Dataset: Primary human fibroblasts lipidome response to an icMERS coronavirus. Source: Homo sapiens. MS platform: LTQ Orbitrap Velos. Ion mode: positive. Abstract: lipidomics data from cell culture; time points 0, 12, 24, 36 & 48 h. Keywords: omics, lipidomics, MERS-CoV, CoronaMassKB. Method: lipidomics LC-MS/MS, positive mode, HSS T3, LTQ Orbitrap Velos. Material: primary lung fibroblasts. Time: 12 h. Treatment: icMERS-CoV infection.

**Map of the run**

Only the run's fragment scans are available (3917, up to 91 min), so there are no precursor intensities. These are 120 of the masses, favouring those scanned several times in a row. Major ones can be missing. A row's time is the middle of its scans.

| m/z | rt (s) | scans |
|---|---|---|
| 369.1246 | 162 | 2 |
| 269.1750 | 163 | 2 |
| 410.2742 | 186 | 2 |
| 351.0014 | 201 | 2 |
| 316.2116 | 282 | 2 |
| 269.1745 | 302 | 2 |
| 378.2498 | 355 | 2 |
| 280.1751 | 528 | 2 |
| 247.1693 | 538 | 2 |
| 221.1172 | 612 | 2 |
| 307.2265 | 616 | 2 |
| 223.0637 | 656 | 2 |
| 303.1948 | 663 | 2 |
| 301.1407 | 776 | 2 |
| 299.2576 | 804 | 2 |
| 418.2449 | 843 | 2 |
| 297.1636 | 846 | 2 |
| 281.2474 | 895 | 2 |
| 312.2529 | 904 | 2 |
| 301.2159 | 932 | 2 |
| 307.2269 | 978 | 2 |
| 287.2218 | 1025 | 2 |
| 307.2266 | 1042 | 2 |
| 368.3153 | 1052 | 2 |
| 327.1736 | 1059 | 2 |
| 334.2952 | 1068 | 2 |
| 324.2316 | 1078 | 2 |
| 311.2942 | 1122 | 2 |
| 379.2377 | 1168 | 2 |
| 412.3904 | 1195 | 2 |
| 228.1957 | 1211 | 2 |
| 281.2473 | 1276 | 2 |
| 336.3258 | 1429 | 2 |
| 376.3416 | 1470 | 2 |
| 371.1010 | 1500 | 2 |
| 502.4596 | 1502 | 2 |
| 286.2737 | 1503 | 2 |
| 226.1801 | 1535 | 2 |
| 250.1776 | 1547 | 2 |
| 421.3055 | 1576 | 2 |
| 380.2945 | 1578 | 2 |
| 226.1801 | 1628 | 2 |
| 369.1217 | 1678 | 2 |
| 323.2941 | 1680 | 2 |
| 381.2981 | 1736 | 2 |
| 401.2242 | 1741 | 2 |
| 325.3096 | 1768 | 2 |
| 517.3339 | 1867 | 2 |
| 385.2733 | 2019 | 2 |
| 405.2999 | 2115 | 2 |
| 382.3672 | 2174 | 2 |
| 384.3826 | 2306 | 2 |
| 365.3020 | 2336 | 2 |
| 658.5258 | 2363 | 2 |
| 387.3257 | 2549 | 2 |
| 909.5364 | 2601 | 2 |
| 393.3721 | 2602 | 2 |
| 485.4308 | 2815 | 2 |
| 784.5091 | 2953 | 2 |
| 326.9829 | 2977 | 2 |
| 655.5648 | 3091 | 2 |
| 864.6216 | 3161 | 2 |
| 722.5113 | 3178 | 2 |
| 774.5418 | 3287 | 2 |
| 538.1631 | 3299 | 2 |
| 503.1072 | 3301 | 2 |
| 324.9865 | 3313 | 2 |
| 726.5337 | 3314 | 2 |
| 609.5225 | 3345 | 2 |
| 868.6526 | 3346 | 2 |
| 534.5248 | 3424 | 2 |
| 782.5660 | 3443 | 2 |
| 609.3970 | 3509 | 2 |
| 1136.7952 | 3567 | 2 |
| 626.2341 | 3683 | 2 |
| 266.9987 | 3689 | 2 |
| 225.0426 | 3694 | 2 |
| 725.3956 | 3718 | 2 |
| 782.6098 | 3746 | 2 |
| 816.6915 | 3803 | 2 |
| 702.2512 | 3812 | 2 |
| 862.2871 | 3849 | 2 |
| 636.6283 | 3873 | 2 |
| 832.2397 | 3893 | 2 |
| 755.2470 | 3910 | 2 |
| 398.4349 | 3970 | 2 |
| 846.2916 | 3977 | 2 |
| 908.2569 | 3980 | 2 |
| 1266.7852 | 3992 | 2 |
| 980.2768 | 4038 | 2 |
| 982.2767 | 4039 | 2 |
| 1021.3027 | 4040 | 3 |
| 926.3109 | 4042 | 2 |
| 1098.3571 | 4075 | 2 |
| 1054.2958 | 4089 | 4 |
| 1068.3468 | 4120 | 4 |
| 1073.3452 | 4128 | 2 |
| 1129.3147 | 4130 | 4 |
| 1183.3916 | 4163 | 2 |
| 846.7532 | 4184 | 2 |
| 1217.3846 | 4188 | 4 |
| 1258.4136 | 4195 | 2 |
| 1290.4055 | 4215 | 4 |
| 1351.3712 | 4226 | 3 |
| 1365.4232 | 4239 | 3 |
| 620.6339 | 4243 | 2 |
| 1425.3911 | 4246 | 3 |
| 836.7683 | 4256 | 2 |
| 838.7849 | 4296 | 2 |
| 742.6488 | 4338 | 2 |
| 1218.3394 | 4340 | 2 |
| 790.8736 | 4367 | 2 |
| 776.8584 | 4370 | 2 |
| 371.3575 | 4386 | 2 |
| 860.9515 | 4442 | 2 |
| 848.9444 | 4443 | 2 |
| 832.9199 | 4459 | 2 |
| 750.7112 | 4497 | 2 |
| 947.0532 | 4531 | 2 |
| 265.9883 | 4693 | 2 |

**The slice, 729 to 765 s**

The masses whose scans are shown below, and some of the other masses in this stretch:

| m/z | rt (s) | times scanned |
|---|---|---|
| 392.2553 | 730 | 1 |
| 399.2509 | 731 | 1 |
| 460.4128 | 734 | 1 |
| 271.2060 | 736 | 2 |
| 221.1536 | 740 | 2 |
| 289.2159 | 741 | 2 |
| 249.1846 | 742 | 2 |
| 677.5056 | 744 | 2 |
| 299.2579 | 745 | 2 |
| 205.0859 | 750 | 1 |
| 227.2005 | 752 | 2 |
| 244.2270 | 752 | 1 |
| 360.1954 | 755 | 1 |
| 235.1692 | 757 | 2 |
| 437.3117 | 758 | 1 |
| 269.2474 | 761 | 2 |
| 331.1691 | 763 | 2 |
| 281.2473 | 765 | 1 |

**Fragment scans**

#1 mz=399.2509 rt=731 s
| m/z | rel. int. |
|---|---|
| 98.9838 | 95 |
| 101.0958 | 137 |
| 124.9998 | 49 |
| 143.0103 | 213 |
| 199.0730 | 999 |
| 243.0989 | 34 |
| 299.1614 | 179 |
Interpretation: Level 3: C18H39O7P | [M+H]+ | Tri(butoxyethyl)phosphate or isomer | CCCCOCCOP(=O)(OCCOCCCC)OCCOCCCC.
Peak assignments:
  124.9998 C2H6O4P+
  143.0103 C2H8O5P+
  199.0730 C6H16O5P+
  243.0989 C8H20O6P+
  299.1614 C12H28O6P+

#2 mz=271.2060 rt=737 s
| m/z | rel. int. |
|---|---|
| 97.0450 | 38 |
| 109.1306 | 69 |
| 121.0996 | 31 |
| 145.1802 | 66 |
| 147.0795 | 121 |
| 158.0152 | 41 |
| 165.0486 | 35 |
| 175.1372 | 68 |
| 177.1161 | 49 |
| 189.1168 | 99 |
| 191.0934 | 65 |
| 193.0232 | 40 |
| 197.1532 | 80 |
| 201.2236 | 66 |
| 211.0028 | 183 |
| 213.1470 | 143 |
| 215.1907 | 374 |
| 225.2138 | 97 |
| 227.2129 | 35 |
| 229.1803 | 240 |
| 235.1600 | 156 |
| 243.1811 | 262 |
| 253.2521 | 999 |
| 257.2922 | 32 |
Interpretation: The ion is C19H27O+. A better scan would help confirm this. Much of the strong signal is not assigned to this ion.

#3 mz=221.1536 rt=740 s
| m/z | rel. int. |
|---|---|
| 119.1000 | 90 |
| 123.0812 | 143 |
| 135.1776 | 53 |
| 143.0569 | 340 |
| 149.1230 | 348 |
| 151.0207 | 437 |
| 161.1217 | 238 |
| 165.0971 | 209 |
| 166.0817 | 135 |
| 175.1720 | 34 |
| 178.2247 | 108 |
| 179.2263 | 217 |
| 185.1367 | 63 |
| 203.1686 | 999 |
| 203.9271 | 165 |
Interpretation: The ion is C14H21O2+. A better scan would help confirm this. Much of the strong signal is not assigned to this ion.

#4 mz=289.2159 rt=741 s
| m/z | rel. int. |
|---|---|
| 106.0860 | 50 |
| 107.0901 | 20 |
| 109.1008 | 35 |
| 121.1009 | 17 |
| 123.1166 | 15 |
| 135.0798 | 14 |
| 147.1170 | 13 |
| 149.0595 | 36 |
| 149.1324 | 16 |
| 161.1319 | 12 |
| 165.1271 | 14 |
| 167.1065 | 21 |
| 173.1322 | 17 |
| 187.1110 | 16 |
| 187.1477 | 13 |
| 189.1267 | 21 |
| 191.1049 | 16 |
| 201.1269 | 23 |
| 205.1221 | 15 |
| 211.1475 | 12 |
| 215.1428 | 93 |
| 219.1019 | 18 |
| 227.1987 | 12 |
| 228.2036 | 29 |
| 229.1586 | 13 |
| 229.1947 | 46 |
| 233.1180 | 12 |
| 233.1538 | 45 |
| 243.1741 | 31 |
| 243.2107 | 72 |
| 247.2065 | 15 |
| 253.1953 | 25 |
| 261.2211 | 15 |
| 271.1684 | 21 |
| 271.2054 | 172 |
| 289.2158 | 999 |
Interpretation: The ion is C19H29O2+.
Peak assignments:
  109.1008 C8H13+
  121.1009 C9H13+
  123.1166 C9H15+
  135.0798 C9H11O+
  147.1170 C11H15+
  149.0595 C9H9O2+
  149.1324 C11H17+
  161.1319 C12H17+
  165.1271 C11H17O+
  167.1065 C10H15O2+
  173.1322 C13H17+
  187.1110 C13H15O+
  187.1477 C14H19+
  189.1267 C13H17O+
  201.1269 C14H17O+ (C5H12O lost)
  205.1221 C13H17O2+ (C6H12 lost)
  211.1475 C16H19+
  215.1428 C15H19O+ (C4H10O lost)
  229.1586 C16H21O+ (C3H8O lost)
  229.1947 C17H25+ (C2H4O2 lost)
  233.1538 C15H21O2+ (C4H8 lost)
  243.1741 C17H23O+ (C2H6O lost)
  243.2107 C18H27+ (CH2O2 lost)
  253.1953 C19H25+ (2 H2O lost)
  261.2211 C18H29O+ (CO lost)
  271.2054 C19H27O+ (H2O lost)
  289.2158 precursor

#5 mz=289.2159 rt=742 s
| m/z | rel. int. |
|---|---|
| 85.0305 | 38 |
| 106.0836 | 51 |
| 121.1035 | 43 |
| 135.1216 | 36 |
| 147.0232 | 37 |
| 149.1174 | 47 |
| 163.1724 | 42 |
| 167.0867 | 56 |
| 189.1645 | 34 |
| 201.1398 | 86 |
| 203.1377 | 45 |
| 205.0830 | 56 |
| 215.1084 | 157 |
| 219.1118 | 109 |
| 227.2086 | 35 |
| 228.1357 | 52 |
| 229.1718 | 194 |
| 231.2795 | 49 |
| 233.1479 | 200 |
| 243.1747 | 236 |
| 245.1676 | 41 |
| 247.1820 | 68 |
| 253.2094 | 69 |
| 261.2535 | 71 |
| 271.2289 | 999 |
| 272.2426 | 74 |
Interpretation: Tentative composition C19H29O2+. Much of the strong signal is not assigned to this ion.

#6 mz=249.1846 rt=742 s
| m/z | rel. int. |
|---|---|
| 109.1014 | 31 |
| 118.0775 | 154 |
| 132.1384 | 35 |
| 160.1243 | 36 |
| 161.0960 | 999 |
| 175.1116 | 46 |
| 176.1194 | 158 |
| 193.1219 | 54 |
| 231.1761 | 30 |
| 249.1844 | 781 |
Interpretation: The ion is C16H25O2+.
Peak assignments:
  118.0775 C9H10+•
  161.0960 C11H13O+ (C5H12O lost)
  175.1116 C12H15O+ (C4H10O lost)
  176.1194 C12H16O+•
  193.1219 C12H17O2+ (C4H8 lost)
  249.1844 precursor

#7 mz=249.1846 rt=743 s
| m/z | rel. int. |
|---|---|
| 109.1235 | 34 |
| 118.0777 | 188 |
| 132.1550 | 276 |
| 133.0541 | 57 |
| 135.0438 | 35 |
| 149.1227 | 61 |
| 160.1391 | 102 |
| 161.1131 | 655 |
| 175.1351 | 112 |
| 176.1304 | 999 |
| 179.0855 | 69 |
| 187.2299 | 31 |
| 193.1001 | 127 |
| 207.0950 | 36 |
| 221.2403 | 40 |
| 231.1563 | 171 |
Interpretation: The ion is C16H25O2+. A better scan would help confirm this. Much of the strong signal is not assigned to this ion.

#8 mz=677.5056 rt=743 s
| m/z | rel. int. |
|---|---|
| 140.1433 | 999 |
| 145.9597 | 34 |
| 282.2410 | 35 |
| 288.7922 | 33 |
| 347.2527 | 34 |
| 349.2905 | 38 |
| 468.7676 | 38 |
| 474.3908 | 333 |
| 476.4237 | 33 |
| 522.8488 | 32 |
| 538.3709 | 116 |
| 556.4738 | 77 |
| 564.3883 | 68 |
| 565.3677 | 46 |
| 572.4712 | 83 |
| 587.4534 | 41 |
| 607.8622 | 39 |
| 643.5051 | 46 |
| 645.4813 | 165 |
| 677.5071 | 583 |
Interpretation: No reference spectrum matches. Candidate ion formulas, none certain: C37H70N2NaO7+, score 0.09. Mass differences fit CH4O to 645.4813. Low-mass fragments fit 140.1433 C9H18N+.

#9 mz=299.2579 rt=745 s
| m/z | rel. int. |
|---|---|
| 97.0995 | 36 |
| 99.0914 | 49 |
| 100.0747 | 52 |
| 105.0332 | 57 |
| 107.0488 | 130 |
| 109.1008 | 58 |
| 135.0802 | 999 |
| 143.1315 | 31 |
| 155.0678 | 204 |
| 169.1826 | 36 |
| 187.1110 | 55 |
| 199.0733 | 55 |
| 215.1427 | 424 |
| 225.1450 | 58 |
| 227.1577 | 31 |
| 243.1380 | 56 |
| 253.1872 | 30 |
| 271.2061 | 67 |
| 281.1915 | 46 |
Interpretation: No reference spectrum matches. No formula scored well. Low-mass fragments fit 109.1008 C8H13+.

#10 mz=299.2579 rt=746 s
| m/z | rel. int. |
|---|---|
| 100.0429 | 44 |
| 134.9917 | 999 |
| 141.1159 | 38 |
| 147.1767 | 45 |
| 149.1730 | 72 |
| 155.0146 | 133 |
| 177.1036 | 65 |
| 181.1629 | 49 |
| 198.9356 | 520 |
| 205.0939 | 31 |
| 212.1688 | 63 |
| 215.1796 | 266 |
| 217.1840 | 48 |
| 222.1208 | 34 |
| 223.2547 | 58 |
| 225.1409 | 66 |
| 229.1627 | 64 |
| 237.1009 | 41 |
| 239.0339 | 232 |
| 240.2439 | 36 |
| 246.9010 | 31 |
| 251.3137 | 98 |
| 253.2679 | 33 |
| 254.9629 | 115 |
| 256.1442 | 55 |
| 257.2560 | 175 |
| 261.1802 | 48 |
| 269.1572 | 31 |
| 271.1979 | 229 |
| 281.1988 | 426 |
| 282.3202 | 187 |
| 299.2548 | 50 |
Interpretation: Tentative composition C18H35O3+. Much of the strong signal is not assigned to this ion.

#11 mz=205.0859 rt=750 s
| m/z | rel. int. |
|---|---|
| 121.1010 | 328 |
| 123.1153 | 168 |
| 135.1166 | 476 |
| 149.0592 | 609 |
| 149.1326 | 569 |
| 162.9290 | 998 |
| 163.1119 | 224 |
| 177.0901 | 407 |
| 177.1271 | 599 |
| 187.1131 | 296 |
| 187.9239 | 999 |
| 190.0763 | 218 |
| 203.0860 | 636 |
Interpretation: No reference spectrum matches. No formula scored well. Mass differences fit CO to 177.0901.

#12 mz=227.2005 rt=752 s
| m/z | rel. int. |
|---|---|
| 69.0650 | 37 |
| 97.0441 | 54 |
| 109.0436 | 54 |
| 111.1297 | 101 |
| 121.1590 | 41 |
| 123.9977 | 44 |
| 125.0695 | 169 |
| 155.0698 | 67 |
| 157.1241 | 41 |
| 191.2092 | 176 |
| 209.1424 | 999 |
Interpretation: The ion is C14H27O2+. A better scan would help confirm this. Much of the strong signal is not assigned to this ion.

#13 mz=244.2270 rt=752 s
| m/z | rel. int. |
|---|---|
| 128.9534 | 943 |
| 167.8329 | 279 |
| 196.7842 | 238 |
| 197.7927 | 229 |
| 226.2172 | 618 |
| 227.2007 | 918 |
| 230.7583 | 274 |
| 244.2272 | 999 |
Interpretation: The ion is C14H30NO2+. This ion alone may not settle the call.

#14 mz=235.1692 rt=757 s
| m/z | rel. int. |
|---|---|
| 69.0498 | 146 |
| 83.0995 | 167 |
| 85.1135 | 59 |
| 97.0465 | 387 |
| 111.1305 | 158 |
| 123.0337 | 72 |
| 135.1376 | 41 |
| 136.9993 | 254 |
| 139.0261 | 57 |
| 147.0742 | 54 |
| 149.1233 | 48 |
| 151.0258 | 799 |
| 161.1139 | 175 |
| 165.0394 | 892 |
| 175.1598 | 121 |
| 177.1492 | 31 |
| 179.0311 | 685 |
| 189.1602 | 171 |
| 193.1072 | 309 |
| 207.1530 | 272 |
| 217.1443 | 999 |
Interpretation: The ion is C15H23O2+. A better scan would help confirm this. Much of the strong signal is not assigned to this ion.

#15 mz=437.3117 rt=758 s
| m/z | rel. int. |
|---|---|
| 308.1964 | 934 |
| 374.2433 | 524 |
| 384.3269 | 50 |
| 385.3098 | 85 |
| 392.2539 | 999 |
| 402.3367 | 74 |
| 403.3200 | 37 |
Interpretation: Tentative composition C23H41N4O4+.
Peak assignments:
  308.1964 C16H26N3O3+
  374.2433 C21H32N3O3+
  392.2539 C21H34N3O4+ (C2H7N lost)

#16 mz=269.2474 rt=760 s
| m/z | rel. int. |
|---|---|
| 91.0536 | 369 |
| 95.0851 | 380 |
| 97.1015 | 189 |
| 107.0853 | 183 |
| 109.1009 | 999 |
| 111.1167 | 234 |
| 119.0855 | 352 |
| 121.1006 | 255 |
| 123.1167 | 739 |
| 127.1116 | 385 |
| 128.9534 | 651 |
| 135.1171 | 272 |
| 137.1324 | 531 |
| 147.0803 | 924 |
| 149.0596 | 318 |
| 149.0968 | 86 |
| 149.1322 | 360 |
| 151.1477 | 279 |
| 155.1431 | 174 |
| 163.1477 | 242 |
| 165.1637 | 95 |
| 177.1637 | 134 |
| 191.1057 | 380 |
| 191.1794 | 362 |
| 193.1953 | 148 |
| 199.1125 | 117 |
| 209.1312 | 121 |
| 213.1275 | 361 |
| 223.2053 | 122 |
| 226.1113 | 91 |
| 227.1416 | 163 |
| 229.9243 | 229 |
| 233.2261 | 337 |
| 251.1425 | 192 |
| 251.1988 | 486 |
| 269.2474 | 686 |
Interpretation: Ion C17H33O2+, likely [M+H]+ of C17H32O2; structure open.
Peak assignments:
  91.0536 C7H7+
  95.0851 C7H11+
  97.1015 C7H13+
  107.0853 C8H11+
  109.1009 C8H13+
  111.1167 C8H15+
  119.0855 C9H11+
  121.1006 C9H13+
  123.1167 C9H15+
  127.1116 C8H15O+
  135.1171 C10H15+
  137.1324 C10H17+
  151.1477 C11H19+
  155.1431 C10H19O+
  165.1637 C12H21+
  191.1794 C14H23+
  193.1953 C14H25+ (C3H8O2 lost)
  223.2053 C15H27O+ (C2H6O lost)
  233.2261 C17H29+ (2 H2O lost)
  269.2474 precursor

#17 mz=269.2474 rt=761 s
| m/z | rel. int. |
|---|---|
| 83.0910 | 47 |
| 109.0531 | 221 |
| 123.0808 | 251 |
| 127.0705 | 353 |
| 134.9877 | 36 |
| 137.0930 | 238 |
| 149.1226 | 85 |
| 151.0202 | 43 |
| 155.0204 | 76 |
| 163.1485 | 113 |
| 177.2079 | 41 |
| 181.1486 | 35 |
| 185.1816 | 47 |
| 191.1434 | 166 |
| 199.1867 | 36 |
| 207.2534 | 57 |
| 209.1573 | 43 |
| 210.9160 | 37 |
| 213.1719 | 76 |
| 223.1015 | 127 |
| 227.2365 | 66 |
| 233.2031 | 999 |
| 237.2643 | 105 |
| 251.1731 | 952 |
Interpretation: The ion is C17H33O2+. A better scan would help confirm this. Much of the strong signal is not assigned to this ion.

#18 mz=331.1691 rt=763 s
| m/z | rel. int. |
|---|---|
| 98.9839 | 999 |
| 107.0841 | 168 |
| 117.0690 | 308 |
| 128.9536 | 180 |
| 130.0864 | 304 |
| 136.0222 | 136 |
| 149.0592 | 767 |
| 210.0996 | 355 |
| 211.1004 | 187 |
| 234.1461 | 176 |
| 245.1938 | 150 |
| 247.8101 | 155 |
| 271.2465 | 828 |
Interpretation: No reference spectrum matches. No formula scored well. Low-mass fragments fit 130.0864 C6H12NO2+, 117.0690 C9H9+.

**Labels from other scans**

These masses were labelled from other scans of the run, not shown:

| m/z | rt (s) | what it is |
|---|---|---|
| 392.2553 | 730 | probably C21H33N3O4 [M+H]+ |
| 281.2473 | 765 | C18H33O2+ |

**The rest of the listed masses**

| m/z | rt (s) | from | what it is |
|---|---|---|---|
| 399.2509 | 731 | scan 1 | tentatively Tri(butoxyethyl)phosphate or an isomer, C18H39O7P [M+H]+, usually a lab contaminant |
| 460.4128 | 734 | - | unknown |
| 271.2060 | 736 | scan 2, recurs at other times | probably C19H27O+ (the spectrum may be mixed) (perhaps background, or a peak's tail) |
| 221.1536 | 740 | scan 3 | probably C14H21O2+ (the spectrum may be mixed) |
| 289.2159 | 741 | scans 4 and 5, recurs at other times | C19H29O2+ (perhaps background, or a peak's tail) |
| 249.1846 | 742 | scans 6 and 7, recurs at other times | C16H25O2+ (perhaps background, or a peak's tail) |
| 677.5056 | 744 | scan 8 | unknown |
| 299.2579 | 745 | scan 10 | tentatively C18H35O3+ (the spectrum may be mixed) |
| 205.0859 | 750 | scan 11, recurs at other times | unknown (perhaps background, or a peak's tail) |
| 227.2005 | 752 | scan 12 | probably C14H27O2+ (the spectrum may be mixed) |
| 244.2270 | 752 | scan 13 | probably C14H30NO2+ |
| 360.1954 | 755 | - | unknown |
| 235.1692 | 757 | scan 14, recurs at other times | probably C15H23O2+ (the spectrum may be mixed) (perhaps background, or a peak's tail) |
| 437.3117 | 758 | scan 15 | tentatively C23H41N4O4+ |
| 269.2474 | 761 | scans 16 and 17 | probably C17H32O2 [M+H]+ |
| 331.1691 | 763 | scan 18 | unknown |